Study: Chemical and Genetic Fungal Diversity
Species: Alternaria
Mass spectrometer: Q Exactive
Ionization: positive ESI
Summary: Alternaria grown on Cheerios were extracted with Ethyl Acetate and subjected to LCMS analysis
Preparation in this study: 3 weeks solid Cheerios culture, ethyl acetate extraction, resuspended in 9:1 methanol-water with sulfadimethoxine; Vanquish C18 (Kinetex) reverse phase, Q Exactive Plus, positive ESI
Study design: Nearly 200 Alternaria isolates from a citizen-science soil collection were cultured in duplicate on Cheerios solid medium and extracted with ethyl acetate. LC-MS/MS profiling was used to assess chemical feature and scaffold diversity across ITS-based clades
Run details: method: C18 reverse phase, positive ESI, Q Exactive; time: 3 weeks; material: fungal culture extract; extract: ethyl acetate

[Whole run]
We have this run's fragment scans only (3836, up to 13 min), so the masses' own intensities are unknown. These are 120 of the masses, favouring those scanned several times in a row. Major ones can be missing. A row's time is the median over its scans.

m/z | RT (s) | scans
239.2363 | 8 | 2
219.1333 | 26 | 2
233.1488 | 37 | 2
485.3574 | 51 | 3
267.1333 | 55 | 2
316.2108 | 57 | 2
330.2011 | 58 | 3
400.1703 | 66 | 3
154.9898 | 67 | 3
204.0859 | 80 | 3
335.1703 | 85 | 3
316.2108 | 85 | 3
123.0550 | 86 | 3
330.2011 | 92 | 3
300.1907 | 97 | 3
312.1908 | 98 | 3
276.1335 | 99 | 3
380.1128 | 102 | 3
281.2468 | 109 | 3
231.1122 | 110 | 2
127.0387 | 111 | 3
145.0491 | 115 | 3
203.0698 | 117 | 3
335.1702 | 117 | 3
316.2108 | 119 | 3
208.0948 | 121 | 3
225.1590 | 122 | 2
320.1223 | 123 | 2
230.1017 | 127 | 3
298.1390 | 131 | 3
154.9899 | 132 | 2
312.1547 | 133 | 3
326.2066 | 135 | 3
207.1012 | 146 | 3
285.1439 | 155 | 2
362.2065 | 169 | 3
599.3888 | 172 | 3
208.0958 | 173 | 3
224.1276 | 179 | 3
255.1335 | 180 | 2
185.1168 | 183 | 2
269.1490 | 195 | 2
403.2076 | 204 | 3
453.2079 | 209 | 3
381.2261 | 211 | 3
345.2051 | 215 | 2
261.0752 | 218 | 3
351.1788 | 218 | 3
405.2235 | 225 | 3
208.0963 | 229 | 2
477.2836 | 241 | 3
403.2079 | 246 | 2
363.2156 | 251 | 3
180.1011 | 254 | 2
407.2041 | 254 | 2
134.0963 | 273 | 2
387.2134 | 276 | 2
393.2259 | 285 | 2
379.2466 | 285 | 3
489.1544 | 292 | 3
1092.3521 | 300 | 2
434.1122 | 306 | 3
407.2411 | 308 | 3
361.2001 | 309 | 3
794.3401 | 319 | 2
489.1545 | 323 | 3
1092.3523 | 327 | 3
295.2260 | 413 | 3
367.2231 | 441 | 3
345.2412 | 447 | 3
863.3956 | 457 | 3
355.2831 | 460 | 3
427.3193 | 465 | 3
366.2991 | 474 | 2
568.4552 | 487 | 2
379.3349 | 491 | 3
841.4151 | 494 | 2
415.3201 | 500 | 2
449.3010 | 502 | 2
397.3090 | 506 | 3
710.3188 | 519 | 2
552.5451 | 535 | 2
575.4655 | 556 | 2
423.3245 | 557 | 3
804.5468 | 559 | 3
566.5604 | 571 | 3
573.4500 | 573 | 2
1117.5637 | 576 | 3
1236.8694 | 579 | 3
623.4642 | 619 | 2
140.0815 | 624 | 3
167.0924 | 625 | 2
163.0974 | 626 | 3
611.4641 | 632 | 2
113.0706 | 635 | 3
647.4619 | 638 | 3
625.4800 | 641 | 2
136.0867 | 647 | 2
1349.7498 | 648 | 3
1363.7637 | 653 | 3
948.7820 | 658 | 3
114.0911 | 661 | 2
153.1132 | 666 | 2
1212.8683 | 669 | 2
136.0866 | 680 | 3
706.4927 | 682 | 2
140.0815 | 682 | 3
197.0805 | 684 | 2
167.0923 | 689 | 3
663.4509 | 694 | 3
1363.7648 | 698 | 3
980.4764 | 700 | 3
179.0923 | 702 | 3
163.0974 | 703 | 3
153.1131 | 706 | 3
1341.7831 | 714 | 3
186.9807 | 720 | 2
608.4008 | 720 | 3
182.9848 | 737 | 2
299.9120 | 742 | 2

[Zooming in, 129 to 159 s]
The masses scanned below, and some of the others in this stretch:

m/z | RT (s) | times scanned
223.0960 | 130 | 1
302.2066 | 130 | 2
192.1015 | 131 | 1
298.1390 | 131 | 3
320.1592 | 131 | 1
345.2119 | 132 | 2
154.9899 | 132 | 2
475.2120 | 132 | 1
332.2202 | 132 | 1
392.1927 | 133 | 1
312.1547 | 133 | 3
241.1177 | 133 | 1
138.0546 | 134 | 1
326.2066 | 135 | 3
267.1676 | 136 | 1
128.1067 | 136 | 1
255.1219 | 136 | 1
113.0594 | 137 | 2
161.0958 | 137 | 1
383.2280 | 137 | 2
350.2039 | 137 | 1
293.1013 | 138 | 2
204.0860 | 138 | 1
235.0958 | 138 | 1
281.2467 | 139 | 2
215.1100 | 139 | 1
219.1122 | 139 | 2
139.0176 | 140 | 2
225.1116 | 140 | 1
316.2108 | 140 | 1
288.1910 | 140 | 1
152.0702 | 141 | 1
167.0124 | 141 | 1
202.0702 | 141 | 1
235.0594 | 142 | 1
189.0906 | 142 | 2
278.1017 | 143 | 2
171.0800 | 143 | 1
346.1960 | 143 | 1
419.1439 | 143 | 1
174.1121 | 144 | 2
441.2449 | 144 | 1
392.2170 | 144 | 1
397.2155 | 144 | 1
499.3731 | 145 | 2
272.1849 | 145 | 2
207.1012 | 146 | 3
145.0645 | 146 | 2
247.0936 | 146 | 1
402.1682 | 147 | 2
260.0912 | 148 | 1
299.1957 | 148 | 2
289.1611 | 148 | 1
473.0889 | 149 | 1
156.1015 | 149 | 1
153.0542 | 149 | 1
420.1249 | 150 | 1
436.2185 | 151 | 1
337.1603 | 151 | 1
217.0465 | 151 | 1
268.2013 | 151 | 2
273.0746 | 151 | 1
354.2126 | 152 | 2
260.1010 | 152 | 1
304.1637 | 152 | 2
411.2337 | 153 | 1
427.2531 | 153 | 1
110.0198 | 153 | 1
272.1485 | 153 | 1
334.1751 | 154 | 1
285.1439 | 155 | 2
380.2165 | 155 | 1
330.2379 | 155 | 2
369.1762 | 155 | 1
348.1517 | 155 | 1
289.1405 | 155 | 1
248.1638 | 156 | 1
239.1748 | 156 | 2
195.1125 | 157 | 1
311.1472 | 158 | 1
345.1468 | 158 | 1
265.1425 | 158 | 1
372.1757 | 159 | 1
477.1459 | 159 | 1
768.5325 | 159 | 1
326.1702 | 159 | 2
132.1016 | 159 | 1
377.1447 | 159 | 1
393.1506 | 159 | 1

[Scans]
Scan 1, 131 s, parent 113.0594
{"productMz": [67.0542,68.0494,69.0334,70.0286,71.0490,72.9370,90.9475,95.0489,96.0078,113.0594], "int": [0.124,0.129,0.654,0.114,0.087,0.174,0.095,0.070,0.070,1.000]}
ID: The ion is C6H9O2+.
Annotated peaks: 67.0542 C5H7+; 69.0334 C4H5O+; 71.0490 C4H7O+; 95.0489 C6H7O+; 113.0594 C6H9O2+ (precursor)
Chance of each structure for C6H10O3 [M+H-H2O]+: (Hydroxyethyl)methacrylate, C=C(C)C(=O)OCCO (0.14); not listed (0.86)

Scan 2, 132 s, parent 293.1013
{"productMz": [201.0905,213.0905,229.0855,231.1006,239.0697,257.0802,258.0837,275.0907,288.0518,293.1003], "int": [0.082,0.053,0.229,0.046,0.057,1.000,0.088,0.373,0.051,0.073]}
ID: Tentative: Altenuene (C15H16O6, [M+H]+), COc1cc(O)c2c(c1)C1=CC(O)C(O)CC1(C)OC2=O, or a close isomer.
Annotated peaks: 201.0905 C13H13O2+; 213.0905 C14H13O2+; 229.0855 C14H13O3+; 231.1006 C14H15O3+; 239.0697 C15H11O3+; 257.0802 C15H13O4+; 275.0907 C15H15O5+; 293.1003 C15H17O6+ (precursor)

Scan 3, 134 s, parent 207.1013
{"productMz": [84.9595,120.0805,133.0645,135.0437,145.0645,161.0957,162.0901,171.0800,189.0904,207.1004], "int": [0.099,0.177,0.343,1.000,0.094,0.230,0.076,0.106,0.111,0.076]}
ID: Formula only (level 4): ion C12H15O3+; adduct uncertain.
Annotated peaks: 133.0645 C9H9O+; 135.0437 C8H7O2+; 145.0645 C10H9O+; 161.0957 C11H13O+; 171.0800 C12H11O+; 189.0904 C12H13O2+; 207.1004 C12H15O3+ (precursor)

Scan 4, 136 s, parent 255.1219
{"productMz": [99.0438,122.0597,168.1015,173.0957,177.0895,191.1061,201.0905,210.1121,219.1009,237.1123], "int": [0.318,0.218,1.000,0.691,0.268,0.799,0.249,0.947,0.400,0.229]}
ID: Precursor loses H2O to 237.1123, 2 H2O to 219.1009, 3 H2O to 201.0905, CH2O2 + H2O to 191.1061. Small ions: 122.0597 C7H8NO+, 99.0438 C5H7O2+.

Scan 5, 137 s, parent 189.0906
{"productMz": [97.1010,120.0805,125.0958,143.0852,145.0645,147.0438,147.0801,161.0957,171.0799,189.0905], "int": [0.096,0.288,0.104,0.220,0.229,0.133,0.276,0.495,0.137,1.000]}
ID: Precursor loses H2O to 171.0799, CO to 161.0957, C2H2O to 147.0801, CH2O2 to 143.0852. Small ions: 143.0852 C11H11+, 125.0958 C8H13O+, 120.0805 C8H10N+.

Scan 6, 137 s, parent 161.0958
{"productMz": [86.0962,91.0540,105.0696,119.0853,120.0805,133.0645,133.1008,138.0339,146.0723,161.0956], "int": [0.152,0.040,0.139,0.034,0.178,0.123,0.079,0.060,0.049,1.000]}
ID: Precursor loses CO to 133.1008, C2H4 to 133.0645, C2H2O to 119.0853. Small ions: 133.1008 C10H13+, 120.0805 C8H10N+, 119.0853 C9H11+, 105.0696 C8H9+, 91.0540 C7H7+, 86.0962 C5H12N+.

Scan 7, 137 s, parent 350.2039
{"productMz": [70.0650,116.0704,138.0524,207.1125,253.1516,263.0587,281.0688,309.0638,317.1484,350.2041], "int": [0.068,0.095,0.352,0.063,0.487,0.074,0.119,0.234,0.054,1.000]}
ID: Best ion formula, uncertain: C16H29N3NaO4+.
Annotated peaks: 70.0650 C4H8N+; 116.0704 C5H10NO2+; 138.0524 C5H9NNaO2+; 207.1125 C11H15N2O2+; 253.1516 C11H22N2NaO3+; 350.2041 C16H29N3NaO4+ (precursor)
Chance of each structure for C16H29N3O4 [M+Na]+: Val-Leu-Pro, CC(C)CC(NC(=O)C(N)C(C)C)C(=O)N1CCCC1C(=O)O (0.14); Ile-Val-Pro, CCC(C)C(N)C(=O)NC(C(=O)N1CCCC1C(=O)O)C(C)C (0.09); Leu-Val-Pro, CC(C)CC(N)C(=O)NC(C(=O)N1CCCC1C(=O)O)C(C)C (0.09); Val-Ile-Pro, CCC(C)C(NC(=O)C(N)C(C)C)C(=O)N1CCCC1C(=O)O (0.08); not listed (0.60)

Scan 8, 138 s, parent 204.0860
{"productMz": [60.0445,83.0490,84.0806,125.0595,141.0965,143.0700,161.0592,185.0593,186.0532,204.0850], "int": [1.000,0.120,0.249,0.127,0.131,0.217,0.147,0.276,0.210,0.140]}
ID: C8H14NO5+; most likely C8H13NO5 as [M+H]+. No structure assigned.
Annotated peaks: 60.0445 C2H6NO+; 83.0490 C5H7O+; 84.0806 C5H10N+; 125.0595 C7H9O2+; 143.0700 C7H11O3+; 204.0850 C8H14NO5+ (precursor)

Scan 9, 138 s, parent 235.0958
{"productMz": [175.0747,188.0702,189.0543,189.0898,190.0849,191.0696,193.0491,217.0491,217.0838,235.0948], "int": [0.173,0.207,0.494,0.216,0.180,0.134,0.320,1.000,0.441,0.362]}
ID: C13H15O4+; most likely C13H14O4 as [M+H]+. No structure assigned.

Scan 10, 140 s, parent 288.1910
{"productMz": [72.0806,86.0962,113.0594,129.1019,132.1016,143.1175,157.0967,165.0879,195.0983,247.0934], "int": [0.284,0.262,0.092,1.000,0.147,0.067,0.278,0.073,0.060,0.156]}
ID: C13H26N3O4+; most likely C13H25N3O4 as [M+H]+. No structure assigned. Likely class: Carboxylic acids and derivatives.
Annotated peaks: 72.0806 C4H10N+; 86.0962 C5H12N+; 113.0594 C6H9O2+; 129.1019 C6H13N2O+; 132.1016 C6H14NO2+; 143.1175 C7H15N2O+; 157.0967 C7H13N2O2+
Chance of each structure for C13H25N3O4 [M+H]+: Gly-Val-Leu, CC(C)CC(NC(=O)C(NC(=O)CN)C(C)C)C(=O)O (0.32); Gly-Val-Ile, CCC(C)C(NC(=O)C(NC(=O)CN)C(C)C)C(=O)O (0.07); not listed (0.61)

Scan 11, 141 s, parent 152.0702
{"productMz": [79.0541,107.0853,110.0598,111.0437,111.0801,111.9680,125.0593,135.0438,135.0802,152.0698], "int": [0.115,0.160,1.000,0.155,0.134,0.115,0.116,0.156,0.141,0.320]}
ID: C8H10NO2+; most likely C8H9NO2 as [M+H]+. No structure assigned.
Annotated peaks: 79.0541 C6H7+; 110.0598 C6H8NO+; 111.0437 C6H7O2+; 125.0593 C7H9O2+; 135.0438 C8H7O2+; 152.0698 C8H10NO2+ (precursor)
Chance of each structure for C8H9NO2 [M+H]+: Acetaminophen, CC(=O)Nc1ccc(O)cc1 (0.07); 2-Acetamidophenol, CC(=O)Nc1ccccc1O (0.07); 3-Acetamidophenol, CC(=O)Nc1cccc(O)c1 (0.06); not listed (0.80)

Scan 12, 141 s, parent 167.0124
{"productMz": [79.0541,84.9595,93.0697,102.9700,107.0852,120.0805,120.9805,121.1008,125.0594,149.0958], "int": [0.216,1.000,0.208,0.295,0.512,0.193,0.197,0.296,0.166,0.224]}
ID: Reads as inorganic or metal-containing ion. A better scan would help confirm this.

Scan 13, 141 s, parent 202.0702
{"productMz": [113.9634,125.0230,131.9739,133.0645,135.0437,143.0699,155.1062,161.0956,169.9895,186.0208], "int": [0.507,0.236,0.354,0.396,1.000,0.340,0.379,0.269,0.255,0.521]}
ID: Best ion formula, uncertain: C8H12NO5+. Much of the strong signal is not assigned to this ion.

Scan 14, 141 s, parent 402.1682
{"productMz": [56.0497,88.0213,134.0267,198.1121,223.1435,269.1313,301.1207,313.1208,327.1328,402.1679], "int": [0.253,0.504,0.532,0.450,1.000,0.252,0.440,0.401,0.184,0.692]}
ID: C17H28N3O6S+; most likely C17H27N3O6S as [M+H]+. No structure assigned. Likely class: Carboxylic acids and derivatives.
Annotated peaks: 56.0497 C3H6N+; 88.0213 C3H6NS+; 134.0267 C4H8NO2S+; 198.1121 C10H16NO3+; 223.1435 C12H19N2O2+; 269.1313 C13H21N2O2S+; 301.1207 C13H21N2O4S+; 313.1208 C14H21N2O4S+; 402.1679 C17H28N3O6S+ (precursor)

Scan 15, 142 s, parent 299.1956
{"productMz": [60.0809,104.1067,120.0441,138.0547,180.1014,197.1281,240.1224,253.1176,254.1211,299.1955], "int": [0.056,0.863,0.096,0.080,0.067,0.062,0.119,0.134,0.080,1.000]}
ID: Candidate ion formulas, none certain: C15H27N2O4+ 0.34. Precursor loses C3H9N to 240.1224. Small ions: 138.0547 C7H8NO2+, 104.1067 C5H14NO+, 60.0809 C3H10N+.

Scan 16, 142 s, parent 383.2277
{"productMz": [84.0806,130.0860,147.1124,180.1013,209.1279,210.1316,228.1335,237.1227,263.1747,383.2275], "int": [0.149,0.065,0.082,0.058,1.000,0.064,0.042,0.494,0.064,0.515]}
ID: C18H31N4O5+; most likely C18H30N4O5 as [M+H]+. No structure assigned.
Annotated peaks: 84.0806 C5H10N+; 130.0860 C6H12NO2+; 147.1124 C6H15N2O2+; 180.1013 C10H14NO2+; 209.1279 C11H17N2O2+; 228.1335 C10H18N3O3+; 237.1227 C12H17N2O3+; 263.1747 C15H23N2O2+; 383.2275 C18H31N4O5+ (precursor)

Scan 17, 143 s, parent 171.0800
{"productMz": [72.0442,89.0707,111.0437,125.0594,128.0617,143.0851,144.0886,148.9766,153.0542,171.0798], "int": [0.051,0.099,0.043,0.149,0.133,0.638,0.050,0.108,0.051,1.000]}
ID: C12H11O+; most likely C12H10O as [M+H]+. No structure assigned.
Annotated peaks: 128.0617 C10H8+•; 143.0851 C11H11+; 171.0798 C12H11O+ (precursor)

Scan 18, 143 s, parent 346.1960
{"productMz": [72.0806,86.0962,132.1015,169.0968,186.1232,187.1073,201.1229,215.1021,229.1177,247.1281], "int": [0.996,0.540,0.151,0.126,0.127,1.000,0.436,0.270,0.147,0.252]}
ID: C15H28N3O6+; most likely C15H27N3O6 as [M+H]+. No structure assigned.
Annotated peaks: 72.0806 C4H10N+; 86.0962 C5H12N+; 132.1015 C6H14NO2+; 169.0968 C8H13N2O2+; 186.1232 C8H16N3O2+; 187.1073 C8H15N2O3+; 201.1229 C9H17N2O3+; 215.1021 C9H15N2O4+; 229.1177 C10H17N2O4+; 247.1281 C10H19N2O5+
Chance of each structure for C15H27N3O6 [M+H]+: Val-Asp-Ile, CCC(C)C(NC(=O)C(CC(=O)O)NC(=O)C(N)C(C)C)C(=O)O (0.09); Val-Asp-Leu, CC(C)CC(NC(=O)C(CC(=O)O)NC(=O)C(N)C(C)C)C(=O)O (0.07); not listed (0.84)

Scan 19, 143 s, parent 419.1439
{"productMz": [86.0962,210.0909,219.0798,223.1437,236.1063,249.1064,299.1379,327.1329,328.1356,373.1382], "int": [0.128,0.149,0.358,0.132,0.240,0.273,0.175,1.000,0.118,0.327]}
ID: C20H23N2O8+; most likely C20H22N2O8 as [M+H]+. No structure assigned.
Annotated peaks: 86.0962 C5H12N+; 210.0909 C14H12NO+; 219.0798 C16H11O+; 223.1437 C12H19N2O2+; 236.1063 C16H14NO+; 299.1379 C17H19N2O3+; 327.1329 C18H19N2O4+; 373.1382 C19H21N2O6+

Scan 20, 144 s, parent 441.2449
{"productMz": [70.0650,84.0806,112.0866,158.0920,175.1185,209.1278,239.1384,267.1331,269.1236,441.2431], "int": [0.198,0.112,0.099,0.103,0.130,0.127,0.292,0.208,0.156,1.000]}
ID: C19H33N6O6+; most likely C19H32N6O6 as [M+H]+. No structure assigned.
Annotated peaks: 70.0650 C4H8N+; 84.0806 C5H10N+; 112.0866 C5H10N3+; 158.0920 C6H12N3O2+; 175.1185 C6H15N4O2+; 209.1278 C11H17N2O2+; 239.1384 C12H19N2O3+; 267.1331 C13H19N2O4+; 269.1236 C11H17N4O4+; 441.2431 C19H33N6O6+ (precursor)

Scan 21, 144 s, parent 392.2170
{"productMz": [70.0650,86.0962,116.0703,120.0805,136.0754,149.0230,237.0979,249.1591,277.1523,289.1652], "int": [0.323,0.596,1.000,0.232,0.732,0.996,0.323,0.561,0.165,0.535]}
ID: [M+H]+ of C20H29N3O5; a weak lead is Ile-Tyr-Pro, CCC(C)C(N)C(=O)NC(Cc1ccc(O)cc1)C(=O)N1CCCC1C(=O)O or something close to it.
Annotated peaks: 70.0650 C4H8N+; 86.0962 C5H12N+; 116.0703 C5H10NO2+; 120.0805 C8H10N+; 136.0754 C8H10NO+; 149.0230 C8H5O3+; 249.1591 C14H21N2O2+
Chance of each structure for C20H29N3O5 [M+H]+: Ile-Tyr-Pro, CCC(C)C(N)C(=O)NC(Cc1ccc(O)cc1)C(=O)N1CCCC1C(=O)O (0.11); Leu-Tyr-Pro, CC(C)CC(N)C(=O)NC(Cc1ccc(O)cc1)C(=O)N1CCCC1C(=O)O (0.09); not listed (0.80)

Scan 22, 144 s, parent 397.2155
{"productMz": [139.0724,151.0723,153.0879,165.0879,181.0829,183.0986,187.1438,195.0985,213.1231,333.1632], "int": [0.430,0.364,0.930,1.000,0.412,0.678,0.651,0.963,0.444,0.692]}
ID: No annotation.

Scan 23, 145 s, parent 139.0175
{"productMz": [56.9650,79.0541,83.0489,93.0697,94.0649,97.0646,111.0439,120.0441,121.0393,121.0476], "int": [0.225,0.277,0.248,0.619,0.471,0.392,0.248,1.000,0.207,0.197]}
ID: No confident match or formula.

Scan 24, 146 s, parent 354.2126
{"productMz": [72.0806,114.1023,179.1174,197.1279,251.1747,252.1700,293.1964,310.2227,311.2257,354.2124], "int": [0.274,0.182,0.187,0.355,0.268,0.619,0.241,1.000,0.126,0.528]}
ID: Best ion formula, uncertain: C16H28N5O4+.
Annotated peaks: 72.0806 C4H10N+; 114.1023 C5H12N3+; 179.1174 C10H15N2O+; 197.1279 C10H17N2O2+; 251.1747 C14H23N2O2+; 252.1700 C13H22N3O2+; 293.1964 C15H25N4O2+; 310.2227 C15H28N5O2+; 354.2124 C16H28N5O4+ (precursor)

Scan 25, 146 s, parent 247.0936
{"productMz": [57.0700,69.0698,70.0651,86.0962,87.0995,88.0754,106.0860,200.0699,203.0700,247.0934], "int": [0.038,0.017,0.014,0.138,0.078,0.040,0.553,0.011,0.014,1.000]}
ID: Small ions: 106.0860 C4H12NO2+, 88.0754 C4H10NO+, 86.0962 C5H12N+, 57.0700 C4H9+.

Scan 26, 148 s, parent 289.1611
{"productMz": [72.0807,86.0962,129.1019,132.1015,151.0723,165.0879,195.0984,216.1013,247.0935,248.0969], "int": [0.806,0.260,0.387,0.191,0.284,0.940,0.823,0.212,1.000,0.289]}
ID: Best ion formula, uncertain: C10H21N6O4+.
Annotated peaks: 72.0807 C4H10N+; 86.0962 C5H12N+; 129.1019 C6H13N2O+; 132.1015 C6H14NO2+; 195.0984 C7H11N6O+
Chance of each structure for C10H20N6O4 [M+H]+: COCNc1nc(NCOC)nc(N(CO)COC)n1 (0.24); COCN(CO)c1nc(N)nc(N(COC)COC)n1 (0.20); not listed (0.56)

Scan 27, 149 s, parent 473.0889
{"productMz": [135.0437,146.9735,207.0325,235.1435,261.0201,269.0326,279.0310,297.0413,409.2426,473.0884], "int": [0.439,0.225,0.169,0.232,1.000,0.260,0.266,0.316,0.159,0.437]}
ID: Probably not a sample metabolite as such: calcium adduct ion, CaC17H25N2O9S+.

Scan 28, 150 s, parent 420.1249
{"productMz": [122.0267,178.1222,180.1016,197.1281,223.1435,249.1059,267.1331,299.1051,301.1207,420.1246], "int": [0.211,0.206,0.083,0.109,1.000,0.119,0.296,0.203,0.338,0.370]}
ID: Best ion formula, uncertain: C18H23NNaO9+. Another ion of the same compound would help confirm this.

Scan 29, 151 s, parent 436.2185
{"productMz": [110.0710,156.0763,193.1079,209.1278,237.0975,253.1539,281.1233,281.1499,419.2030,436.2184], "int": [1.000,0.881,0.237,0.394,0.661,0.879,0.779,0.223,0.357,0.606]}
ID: The ion is C20H30N5O6+.
Annotated peaks: 110.0710 C5H8N3+; 156.0763 C6H10N3O2+; 193.1079 C9H13N4O+; 209.1278 C11H17N2O2+; 237.0975 C10H13N4O3+; 253.1539 C13H21N2O3+; 281.1233 C12H17N4O4+; 436.2184 C20H30N5O6+ (precursor)

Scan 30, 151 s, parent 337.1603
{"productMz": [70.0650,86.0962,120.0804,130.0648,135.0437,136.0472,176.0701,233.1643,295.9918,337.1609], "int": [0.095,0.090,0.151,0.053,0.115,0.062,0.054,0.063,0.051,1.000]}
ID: Candidate ion formulas, none certain: C14H29N2O3S2+ 0.09. Small ions: 130.0648 C9H8N+, 120.0804 C8H10N+, 86.0962 C5H12N+, 70.0650 C4H8N+.

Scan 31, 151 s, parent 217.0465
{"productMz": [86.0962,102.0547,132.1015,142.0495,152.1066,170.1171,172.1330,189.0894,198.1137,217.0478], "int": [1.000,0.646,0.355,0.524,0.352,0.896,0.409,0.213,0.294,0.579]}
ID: Small ions: 142.0495 C6H8NO3+, 102.0547 C4H8NO2+.

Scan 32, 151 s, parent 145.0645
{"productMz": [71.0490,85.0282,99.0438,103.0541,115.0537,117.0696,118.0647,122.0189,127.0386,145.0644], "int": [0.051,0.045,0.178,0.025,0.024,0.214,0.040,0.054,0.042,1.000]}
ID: The ion is C10H9O+.

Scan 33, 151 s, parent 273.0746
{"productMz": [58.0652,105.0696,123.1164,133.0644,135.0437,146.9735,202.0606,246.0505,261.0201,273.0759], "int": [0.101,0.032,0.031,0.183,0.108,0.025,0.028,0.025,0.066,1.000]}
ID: C15H13O5+; most likely C15H12O5 as [M+H]+. No structure assigned.
Annotated peaks: 105.0696 C8H9+; 133.0644 C9H9O+; 135.0437 C8H7O2+; 273.0759 C15H13O5+ (precursor)
Chance of each structure for C15H12O5 [M+H]+: alternariol monomethyl ether, COc1cc(O)c2c(=O)oc3cc(O)cc(C)c3c2c1 (0.15); Rubrofusarin, COc1cc(O)c2c(O)c3c(=O)cc(C)oc3cc2c1 (0.06); not listed (0.79)

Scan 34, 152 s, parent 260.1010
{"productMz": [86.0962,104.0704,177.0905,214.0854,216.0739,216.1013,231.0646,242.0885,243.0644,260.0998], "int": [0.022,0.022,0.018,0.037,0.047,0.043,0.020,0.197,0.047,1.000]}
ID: Best ion formula, uncertain: C11H15N3NaO3+. Another ion of the same compound would help confirm this.
Annotated peaks: 86.0962 C5H12N+; 104.0704 C4H10NO2+; 216.0739 C9H11N3NaO2+; 242.0885 C11H13N3NaO2+; 260.0998 C11H15N3NaO3+ (precursor)

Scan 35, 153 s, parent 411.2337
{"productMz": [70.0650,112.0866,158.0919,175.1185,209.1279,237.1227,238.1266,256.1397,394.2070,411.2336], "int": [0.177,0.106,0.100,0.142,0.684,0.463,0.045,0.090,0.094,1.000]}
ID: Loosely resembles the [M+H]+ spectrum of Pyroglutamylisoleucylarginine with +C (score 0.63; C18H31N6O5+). Candidate ion formulas, none certain: C18H31N6O5+ 0.80. Top candidate: [M+H]+ of C18H30N6O5. Assuming C18H31N6O5+: peaks explained: 394.2070 C18H28N5O5+, 256.1397 C10H18N5O3+, 237.1227 C12H17N2O3+, 209.1279 C11H17N2O2+, 175.1185 C6H15N4O2+, 158.0919 C6H12N3O2+, 112.0866 C5H10N3+, 70.0650 C4H8N+. Precursor loses NH3 to 394.2070.

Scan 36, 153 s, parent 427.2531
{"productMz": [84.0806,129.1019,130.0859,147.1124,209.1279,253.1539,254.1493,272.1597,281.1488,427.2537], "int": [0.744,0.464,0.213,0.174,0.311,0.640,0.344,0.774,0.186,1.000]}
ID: Candidate ion formulas, none certain: C20H35N4O6+ 0.44. Small ions: 147.1124 C6H15N2O2+, 130.0859 C6H12NO2+, 129.1019 C6H13N2O+, 84.0806 C5H10N+.

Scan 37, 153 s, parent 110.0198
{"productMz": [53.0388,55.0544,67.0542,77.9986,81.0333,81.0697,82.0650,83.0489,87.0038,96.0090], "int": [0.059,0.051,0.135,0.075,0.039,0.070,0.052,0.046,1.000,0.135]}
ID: No confident match or formula.

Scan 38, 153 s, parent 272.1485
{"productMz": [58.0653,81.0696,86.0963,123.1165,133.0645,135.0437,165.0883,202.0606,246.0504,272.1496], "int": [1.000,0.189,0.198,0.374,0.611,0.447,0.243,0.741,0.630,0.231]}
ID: C13H22NO5+; most likely C13H21NO5 as [M+H]+. No structure assigned. A better scan would help confirm this.
Annotated peaks: 58.0653 C3H8N+; 81.0696 C6H9+; 86.0963 C5H12N+; 123.1165 C9H15+; 133.0645 C9H9O+; 135.0437 C8H7O2+; 272.1496 C13H22NO5+ (precursor)

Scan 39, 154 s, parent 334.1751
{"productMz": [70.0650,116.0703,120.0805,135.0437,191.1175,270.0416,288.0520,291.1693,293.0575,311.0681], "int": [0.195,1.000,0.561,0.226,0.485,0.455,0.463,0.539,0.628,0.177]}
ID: Precursor loses HNCO to 291.1693. Small ions: 120.0805 C8H10N+, 116.0703 C5H10NO2+, 70.0650 C4H8N+.

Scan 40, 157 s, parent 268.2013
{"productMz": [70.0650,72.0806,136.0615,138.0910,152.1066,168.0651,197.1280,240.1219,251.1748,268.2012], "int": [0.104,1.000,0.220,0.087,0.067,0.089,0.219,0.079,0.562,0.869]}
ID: C14H26N3O2+; most likely C14H25N3O2 as [M+H]+. No structure assigned.
Annotated peaks: 70.0650 C4H8N+; 72.0806 C4H10N+; 138.0910 C8H12NO+; 152.1066 C9H14NO+; 197.1280 C10H17N2O2+; 251.1748 C14H23N2O2+; 268.2012 C14H26N3O2+ (precursor)

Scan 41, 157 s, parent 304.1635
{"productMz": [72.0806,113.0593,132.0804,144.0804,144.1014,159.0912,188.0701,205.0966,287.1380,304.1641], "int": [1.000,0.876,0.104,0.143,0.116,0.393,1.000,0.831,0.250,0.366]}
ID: [M+H]+ of C16H21N3O3. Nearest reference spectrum Val-trp, CC(C)C(N)C(=O)NC(Cc1c[nH]c2ccccc12)C(=O)O; the fit is partial, so an isomer is as likely.
Annotated peaks: 72.0806 C4H10N+; 132.0804 C9H10N+; 144.0804 C10H10N+; 144.1014 C7H14NO2+; 159.0912 C10H11N2+; 188.0701 C11H10NO2+; 205.0966 C11H13N2O2+; 287.1380 C16H19N2O3+; 304.1641 C16H22N3O3+ (precursor)

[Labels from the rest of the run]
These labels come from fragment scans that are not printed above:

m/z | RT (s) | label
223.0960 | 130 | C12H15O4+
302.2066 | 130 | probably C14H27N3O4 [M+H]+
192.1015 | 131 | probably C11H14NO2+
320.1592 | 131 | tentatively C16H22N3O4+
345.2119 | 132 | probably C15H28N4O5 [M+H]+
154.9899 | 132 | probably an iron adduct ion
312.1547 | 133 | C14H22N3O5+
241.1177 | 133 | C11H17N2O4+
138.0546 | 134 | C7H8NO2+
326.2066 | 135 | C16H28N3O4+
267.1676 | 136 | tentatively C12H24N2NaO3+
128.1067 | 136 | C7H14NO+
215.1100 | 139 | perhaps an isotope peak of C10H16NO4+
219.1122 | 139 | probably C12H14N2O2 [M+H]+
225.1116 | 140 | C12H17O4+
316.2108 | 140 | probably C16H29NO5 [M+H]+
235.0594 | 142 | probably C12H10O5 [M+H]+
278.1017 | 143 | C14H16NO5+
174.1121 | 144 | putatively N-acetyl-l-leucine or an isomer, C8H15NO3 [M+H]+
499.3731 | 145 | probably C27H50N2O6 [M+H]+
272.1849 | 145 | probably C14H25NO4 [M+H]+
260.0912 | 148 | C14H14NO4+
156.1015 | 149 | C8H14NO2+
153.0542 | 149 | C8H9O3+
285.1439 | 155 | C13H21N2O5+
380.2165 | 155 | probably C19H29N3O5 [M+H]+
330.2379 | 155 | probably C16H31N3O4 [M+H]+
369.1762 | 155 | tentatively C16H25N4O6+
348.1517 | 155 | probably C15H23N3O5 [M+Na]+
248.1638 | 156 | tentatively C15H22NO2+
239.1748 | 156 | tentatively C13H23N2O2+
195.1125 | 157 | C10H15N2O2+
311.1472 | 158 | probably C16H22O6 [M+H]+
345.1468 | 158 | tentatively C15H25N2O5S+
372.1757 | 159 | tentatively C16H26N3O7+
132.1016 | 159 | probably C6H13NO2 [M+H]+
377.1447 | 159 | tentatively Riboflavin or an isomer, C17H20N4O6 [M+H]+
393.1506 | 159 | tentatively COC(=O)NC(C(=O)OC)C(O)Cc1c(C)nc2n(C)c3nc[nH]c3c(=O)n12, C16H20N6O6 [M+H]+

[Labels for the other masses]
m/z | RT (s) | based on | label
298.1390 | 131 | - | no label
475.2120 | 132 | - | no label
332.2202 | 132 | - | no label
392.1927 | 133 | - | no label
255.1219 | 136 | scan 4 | no label
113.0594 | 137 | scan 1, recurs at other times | C6H9O2+ (perhaps background, or a peak's tail)
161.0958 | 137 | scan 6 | no label
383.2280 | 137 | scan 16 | probably C18H30N4O5 [M+H]+
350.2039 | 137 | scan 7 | tentatively C16H29N3NaO4+
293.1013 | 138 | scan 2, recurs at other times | tentatively Altenuene or an isomer, C15H16O6 [M+H]+ (perhaps background, or a peak's tail)
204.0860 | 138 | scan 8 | probably C8H13NO5 [M+H]+
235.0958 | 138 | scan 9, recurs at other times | probably C13H14O4 [M+H]+ (perhaps background, or a peak's tail)
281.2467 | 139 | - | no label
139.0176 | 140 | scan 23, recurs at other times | no label (perhaps background, or a peak's tail)
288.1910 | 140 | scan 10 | probably C13H25N3O4 [M+H]+
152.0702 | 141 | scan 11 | probably C8H9NO2 [M+H]+
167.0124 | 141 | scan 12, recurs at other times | probably an inorganic or metal-containing ion (perhaps background, or a peak's tail)
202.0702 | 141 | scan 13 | tentatively C8H12NO5+ (the spectrum may be mixed)
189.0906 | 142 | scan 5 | no label
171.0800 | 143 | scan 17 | probably C12H10O [M+H]+
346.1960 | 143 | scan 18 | probably C15H27N3O6 [M+H]+
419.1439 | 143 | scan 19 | probably C20H22N2O8 [M+H]+
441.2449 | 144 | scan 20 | probably C19H32N6O6 [M+H]+
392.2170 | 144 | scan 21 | tentatively Ile-Tyr-Pro or an isomer, C20H29N3O5 [M+H]+
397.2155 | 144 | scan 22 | no label
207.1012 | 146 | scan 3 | C12H15O3+
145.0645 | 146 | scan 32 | probably C10H9O+
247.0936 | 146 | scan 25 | no label
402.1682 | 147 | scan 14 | probably C17H27N3O6S [M+H]+
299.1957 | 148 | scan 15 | no label
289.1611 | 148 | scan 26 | tentatively C10H21N6O4+
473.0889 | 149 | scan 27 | probably a calcium adduct ion
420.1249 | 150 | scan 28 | tentatively C18H23NNaO9+
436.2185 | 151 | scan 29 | C20H30N5O6+
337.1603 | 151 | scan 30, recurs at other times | no label (perhaps background, or a peak's tail)
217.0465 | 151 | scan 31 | no label
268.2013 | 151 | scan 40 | probably C14H25N3O2 [M+H]+
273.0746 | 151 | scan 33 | probably C15H12O5 [M+H]+
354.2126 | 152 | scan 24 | tentatively C16H28N5O4+
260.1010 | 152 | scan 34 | tentatively C11H15N3NaO3+
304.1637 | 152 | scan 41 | tentatively Val-trp or an isomer, C16H21N3O3 [M+H]+
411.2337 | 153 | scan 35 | no label
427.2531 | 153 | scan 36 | no label
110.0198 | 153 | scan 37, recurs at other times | no label (perhaps background, or a peak's tail)
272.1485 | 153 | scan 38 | probably C13H21NO5 [M+H]+
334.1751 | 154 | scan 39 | no label
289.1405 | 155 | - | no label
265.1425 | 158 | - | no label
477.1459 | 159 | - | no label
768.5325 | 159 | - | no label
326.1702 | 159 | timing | probably [M+H]+ of the molecule that gives 348.1517 (C15H23N3O5)

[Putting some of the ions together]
- At 155 s, 2 masses probably come from one molecule, C15H23N3O5: 348.1517 [M+Na]+ and 326.1702 [M+H]+.